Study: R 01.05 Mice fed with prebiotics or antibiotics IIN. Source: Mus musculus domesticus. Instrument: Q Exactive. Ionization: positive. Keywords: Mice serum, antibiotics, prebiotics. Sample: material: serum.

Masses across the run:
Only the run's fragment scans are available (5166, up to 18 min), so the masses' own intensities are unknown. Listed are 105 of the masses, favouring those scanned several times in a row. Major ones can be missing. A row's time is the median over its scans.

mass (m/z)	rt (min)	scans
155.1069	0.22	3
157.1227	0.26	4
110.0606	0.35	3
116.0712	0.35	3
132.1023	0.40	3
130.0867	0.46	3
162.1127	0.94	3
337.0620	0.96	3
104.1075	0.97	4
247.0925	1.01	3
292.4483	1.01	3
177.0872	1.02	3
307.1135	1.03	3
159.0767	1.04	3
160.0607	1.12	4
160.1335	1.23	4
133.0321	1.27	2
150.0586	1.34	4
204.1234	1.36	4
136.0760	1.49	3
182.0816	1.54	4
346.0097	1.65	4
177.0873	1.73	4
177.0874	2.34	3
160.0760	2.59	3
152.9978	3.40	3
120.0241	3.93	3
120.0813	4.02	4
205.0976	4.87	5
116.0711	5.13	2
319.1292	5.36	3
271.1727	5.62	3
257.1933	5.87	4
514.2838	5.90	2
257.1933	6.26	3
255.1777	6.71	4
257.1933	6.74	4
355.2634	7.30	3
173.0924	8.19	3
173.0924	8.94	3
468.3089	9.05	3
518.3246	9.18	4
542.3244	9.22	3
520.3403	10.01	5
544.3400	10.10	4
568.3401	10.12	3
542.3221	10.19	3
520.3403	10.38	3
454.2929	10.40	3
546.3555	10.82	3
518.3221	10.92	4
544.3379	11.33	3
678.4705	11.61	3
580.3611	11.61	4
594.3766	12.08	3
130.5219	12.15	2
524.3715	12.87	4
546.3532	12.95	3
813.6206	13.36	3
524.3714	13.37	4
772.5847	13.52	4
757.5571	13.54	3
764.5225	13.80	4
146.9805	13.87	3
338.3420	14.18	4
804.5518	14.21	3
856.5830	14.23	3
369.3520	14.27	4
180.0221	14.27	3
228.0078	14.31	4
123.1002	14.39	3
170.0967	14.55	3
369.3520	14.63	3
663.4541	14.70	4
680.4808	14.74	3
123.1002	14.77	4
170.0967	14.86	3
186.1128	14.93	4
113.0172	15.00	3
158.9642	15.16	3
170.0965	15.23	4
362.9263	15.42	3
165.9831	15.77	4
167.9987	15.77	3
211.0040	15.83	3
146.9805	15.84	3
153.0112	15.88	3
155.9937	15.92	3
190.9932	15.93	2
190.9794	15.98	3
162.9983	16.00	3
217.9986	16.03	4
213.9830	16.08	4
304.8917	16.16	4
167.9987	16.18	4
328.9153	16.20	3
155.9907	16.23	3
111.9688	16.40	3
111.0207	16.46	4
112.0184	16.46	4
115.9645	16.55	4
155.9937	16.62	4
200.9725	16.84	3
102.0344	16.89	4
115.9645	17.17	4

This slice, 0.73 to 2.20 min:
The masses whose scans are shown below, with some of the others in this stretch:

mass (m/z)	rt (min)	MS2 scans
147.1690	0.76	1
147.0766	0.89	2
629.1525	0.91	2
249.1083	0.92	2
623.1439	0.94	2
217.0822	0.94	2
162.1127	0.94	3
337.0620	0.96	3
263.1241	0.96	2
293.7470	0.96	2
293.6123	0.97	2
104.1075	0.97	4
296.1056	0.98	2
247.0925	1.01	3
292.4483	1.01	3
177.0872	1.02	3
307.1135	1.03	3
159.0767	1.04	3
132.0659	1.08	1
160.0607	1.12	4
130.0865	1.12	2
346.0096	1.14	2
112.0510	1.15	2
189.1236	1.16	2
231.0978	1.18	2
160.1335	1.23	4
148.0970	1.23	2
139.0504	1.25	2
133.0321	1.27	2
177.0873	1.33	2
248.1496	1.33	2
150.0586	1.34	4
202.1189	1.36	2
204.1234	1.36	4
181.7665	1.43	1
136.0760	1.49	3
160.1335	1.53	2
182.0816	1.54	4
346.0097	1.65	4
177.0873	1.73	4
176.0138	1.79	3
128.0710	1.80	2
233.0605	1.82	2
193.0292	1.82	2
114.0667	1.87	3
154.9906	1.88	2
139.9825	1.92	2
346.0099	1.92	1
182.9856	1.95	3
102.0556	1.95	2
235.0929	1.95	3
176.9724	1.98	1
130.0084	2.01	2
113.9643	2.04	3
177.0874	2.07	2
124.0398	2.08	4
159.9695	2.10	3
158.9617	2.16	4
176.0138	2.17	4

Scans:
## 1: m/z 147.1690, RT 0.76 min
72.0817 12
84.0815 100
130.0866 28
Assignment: No confident match or formula.

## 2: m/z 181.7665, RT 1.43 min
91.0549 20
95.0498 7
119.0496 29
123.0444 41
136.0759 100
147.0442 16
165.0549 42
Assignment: No annotation.

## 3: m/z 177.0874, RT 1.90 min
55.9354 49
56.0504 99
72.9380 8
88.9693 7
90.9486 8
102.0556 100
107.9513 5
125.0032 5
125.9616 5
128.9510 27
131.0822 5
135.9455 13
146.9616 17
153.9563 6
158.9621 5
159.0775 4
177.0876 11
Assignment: Likely Ethylenediaminediacetic acid, O=C(O)CNCCNCC(=O)O (C6H12N2O4, [M+H]+).
Candidates for C6H12N2O4 [M+H]+, with the chance of each:
70% Ethylenediaminediacetic acid, O=C(O)CNCCNCC(=O)O
5% 2-amino-4-(2-aminoacetyl)oxybutanoic acid, NCC(=O)OCCC(N)C(=O)O
25% other
Fragment ions:
177.0876 C6H13N2O4+ (precursor)
159.0775 C6H11N2O3+ loss of H2O
131.0822 C5H11N2O2+ loss of CH2O2
102.0556 C4H8NO2+ from *CCNCC(=O)O
56.0504 C3H6N+

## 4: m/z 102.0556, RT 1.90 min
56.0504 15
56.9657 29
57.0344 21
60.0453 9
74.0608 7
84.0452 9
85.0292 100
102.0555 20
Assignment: C4H8NO2+; most likely C4H7NO2 as [M+H]+. No structure assigned.
Candidates for C4H7NO2 [M+H]+, with the chance of each:
27% Acetoacetamide, CC(=O)CC(N)=O
73% other
Fragment ions:
102.0555 C4H8NO2+ (precursor)
85.0292 C4H5O2+ loss of NH3
84.0452 C4H6NO+ loss of H2O
74.0608 C3H8NO+ loss of CO
60.0453 C2H6NO+ loss of C2H2O
57.0344 C3H5O+ loss of CH3NO
56.0504 C3H6N+ loss of CH2O2

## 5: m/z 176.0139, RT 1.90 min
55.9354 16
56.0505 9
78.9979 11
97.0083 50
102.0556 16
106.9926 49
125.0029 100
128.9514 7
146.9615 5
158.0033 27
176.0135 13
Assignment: Precursor loses H2O to 158.0033.

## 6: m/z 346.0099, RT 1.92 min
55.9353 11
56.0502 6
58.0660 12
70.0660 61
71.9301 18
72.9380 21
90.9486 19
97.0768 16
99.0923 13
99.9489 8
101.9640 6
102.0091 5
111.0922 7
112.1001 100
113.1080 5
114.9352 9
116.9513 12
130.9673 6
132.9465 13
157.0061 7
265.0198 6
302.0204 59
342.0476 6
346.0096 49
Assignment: Probably not a sample metabolite as such: iron adduct ion, FeC10H14N2O8+.

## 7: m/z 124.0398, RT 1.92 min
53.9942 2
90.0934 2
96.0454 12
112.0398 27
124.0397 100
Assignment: Best ion formula, uncertain: C6H6NO2+. This scan alone may not settle the call.
Candidates for C6H5NO2 [M+H]+, with the chance of each:
8% 5-hydroxypyridine-2-carbaldehyde, O=Cc1ccc(O)cn1
3% 3-hydroxypyridine-2-carbaldehyde, O=Cc1ncccc1O
3% 4-oxo-1H-pyridine-2-carbaldehyde, O=Cc1cc(=O)cc[nH]1
3% [1,3]dioxolo[4,5-b]pyridine, c1cnc2c(c1)OCO2
83% other
Fragment ions:
124.0397 C6H6NO2+ (precursor)
96.0454 C5H6NO+ loss of CO

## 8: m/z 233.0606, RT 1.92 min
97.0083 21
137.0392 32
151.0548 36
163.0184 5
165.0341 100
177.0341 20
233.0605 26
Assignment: Candidate ion formulas, none certain: C16H9O2+, score 0.25.

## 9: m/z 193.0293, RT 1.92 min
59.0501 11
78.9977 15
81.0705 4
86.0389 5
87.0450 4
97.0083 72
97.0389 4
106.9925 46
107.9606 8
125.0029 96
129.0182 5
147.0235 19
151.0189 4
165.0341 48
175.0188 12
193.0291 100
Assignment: Precursor loses H2O to 175.0188, CO to 165.0341, CH2O2 to 147.0235.

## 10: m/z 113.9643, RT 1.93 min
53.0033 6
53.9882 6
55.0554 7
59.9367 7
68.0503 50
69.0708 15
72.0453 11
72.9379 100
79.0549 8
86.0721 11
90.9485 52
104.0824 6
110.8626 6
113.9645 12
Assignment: Probably not a sample metabolite as such: iron adduct ion, FeC2H4NO+.

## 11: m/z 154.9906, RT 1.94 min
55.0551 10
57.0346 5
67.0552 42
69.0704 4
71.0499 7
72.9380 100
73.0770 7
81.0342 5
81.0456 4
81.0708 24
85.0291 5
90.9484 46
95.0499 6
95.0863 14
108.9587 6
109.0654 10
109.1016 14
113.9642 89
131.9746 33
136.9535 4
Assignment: Probably not a sample metabolite as such: iron adduct ion, FeC4H7N2O+.

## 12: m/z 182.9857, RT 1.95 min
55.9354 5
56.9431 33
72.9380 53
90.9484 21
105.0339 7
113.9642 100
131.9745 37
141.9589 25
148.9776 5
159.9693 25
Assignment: Likely inorganic or metal-containing ion.

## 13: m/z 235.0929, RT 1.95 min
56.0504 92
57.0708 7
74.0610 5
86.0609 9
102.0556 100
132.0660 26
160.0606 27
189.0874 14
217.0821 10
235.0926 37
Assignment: Likely Ethylenediaminetriacetic acid, O=C(O)CNCCN(CC(=O)O)CC(=O)O (C8H14N2O6, [M+H]+). Likely class: Carboxylic acids and derivatives.
Candidates for C8H14N2O6 [M+H]+, with the chance of each:
70% Ethylenediaminetriacetic acid, O=C(O)CNCCN(CC(=O)O)CC(=O)O
30% other
Fragment ions:
235.0926 C8H15N2O6+ (precursor)
217.0821 C8H13N2O5+ loss of H2O
189.0874 C7H13N2O4+ loss of CH2O2
160.0606 C6H10NO4+ from *CCN(CC(=O)O)CC(=O)O
132.0660 C5H10NO3+
102.0556 C4H8NO2+ from *CCNCC(=O)O
86.0609 C4H8NO+
74.0610 C3H8NO+
57.0708 C4H9+
56.0504 C3H6N+

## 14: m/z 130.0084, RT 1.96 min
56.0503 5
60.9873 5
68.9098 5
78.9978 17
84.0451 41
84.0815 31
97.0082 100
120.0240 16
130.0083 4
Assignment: Probably not a sample metabolite as such: aluminium adduct ion, AlC3H5NO3+.

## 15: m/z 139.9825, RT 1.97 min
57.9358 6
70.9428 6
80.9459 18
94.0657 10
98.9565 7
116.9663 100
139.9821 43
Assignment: Likely inorganic or metal-containing ion.

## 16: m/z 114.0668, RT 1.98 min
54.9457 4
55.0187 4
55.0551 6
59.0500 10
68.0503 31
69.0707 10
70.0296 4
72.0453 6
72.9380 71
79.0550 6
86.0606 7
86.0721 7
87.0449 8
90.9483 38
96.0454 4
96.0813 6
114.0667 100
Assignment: Best ion formula, uncertain: C4H8N3O+.

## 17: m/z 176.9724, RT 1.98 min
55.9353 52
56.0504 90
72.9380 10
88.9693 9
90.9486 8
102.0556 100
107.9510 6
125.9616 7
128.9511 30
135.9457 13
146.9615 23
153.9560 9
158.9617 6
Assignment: Probably not a sample metabolite as such: iron adduct ion, FeC3H7NO4+. This scan alone may not settle the call.

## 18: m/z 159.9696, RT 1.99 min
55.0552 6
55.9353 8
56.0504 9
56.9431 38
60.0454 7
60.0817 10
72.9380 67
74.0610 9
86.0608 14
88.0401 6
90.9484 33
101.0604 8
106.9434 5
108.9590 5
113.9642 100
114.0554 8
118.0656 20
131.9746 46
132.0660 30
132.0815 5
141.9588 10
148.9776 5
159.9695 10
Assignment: Likely inorganic or metal-containing ion.

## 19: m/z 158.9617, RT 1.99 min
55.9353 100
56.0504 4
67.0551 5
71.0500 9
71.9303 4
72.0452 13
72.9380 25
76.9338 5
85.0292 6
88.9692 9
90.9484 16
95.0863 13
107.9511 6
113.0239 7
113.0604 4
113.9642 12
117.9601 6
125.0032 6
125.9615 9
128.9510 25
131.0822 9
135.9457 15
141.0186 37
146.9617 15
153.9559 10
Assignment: Likely salt cluster ion.

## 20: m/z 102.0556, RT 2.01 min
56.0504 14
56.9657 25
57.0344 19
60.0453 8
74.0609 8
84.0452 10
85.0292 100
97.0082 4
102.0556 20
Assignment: C4H8NO2+; most likely C4H7NO2 as [M+H]+. No structure assigned.
Candidates for C4H7NO2 [M+H]+, with the chance of each:
27% Acetoacetamide, CC(=O)CC(N)=O
73% other
Fragment ions:
102.0556 C4H8NO2+ (precursor)
85.0292 C4H5O2+ loss of NH3
84.0452 C4H6NO+ loss of H2O
74.0609 C3H8NO+ loss of CO
60.0453 C2H6NO+ loss of C2H2O
57.0344 C3H5O+ loss of CH3NO
56.0504 C3H6N+ loss of CH2O2

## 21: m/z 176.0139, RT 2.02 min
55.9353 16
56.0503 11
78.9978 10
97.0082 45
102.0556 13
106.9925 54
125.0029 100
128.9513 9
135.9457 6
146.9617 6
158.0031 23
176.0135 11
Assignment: Precursor loses H2O to 158.0031. By mass alone: 56.0503 C3H6N+.

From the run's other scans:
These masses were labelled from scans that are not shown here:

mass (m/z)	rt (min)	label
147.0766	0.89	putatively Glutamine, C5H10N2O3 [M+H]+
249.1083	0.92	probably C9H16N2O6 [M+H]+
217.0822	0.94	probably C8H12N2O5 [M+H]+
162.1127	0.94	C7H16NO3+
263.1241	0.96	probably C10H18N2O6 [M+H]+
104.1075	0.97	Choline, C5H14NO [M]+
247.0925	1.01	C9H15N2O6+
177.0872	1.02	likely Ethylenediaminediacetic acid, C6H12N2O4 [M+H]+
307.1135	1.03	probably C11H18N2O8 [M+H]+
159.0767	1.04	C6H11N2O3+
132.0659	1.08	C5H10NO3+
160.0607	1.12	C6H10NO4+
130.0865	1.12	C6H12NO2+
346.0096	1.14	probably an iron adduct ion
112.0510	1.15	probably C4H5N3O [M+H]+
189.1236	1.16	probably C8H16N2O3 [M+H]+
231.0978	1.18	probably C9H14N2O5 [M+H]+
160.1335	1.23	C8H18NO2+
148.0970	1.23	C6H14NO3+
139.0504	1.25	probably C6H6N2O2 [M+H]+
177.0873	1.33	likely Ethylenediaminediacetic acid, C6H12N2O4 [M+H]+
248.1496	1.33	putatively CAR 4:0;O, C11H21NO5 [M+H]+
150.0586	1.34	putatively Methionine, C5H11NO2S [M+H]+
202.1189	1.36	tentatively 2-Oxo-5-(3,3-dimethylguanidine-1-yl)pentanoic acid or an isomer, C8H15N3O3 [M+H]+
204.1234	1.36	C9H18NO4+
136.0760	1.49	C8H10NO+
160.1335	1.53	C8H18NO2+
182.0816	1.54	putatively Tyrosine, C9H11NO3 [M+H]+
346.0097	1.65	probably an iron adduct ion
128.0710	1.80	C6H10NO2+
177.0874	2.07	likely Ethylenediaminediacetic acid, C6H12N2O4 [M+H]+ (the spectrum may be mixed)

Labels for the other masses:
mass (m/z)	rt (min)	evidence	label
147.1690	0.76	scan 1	unknown
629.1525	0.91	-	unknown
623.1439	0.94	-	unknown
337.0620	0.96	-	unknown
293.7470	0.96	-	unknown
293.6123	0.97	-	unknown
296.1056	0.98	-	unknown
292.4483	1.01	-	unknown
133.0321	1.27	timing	probably [M+H-NH3]+ of the molecule that gives 150.0586 (putatively Methionine)
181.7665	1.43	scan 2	unknown
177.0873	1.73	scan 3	likely Ethylenediaminediacetic acid, C6H12N2O4 [M+H]+
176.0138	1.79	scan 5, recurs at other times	unknown (perhaps background, or a peak's tail)
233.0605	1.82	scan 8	unknown
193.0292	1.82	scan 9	unknown
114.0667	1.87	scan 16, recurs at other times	tentatively C4H8N3O+ (perhaps background, or a peak's tail)
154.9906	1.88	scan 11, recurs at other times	probably an iron adduct ion (perhaps background, or a peak's tail)
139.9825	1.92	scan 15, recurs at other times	probably an inorganic or metal-containing ion (perhaps background, or a peak's tail)
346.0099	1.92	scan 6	probably an iron adduct ion
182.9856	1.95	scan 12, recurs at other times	probably an inorganic or metal-containing ion (perhaps background, or a peak's tail)
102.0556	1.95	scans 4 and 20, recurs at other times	probably C4H7NO2 [M+H]+ (perhaps background, or a peak's tail)
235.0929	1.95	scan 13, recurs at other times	likely Ethylenediaminetriacetic acid, C8H14N2O6 [M+H]+ (perhaps background, or a peak's tail)
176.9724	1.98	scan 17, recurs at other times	probably an iron adduct ion (perhaps background, or a peak's tail)
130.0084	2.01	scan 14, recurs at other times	probably an aluminium adduct ion (perhaps background, or a peak's tail)
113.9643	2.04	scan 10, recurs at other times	probably an iron adduct ion (perhaps background, or a peak's tail)
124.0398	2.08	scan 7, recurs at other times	tentatively C6H6NO2+ (perhaps background, or a peak's tail)
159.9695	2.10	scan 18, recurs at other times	probably an inorganic or metal-containing ion (perhaps background, or a peak's tail)
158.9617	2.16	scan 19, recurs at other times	probably a salt cluster ion (perhaps background, or a peak's tail)
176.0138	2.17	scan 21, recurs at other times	unknown (perhaps background, or a peak's tail)

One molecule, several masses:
- At 1.34 min, 2 masses probably come from one molecule, putatively Methionine (C5H11NO2S): 150.0586 [M+H]+ and 133.0321 [M+H-NH3]+.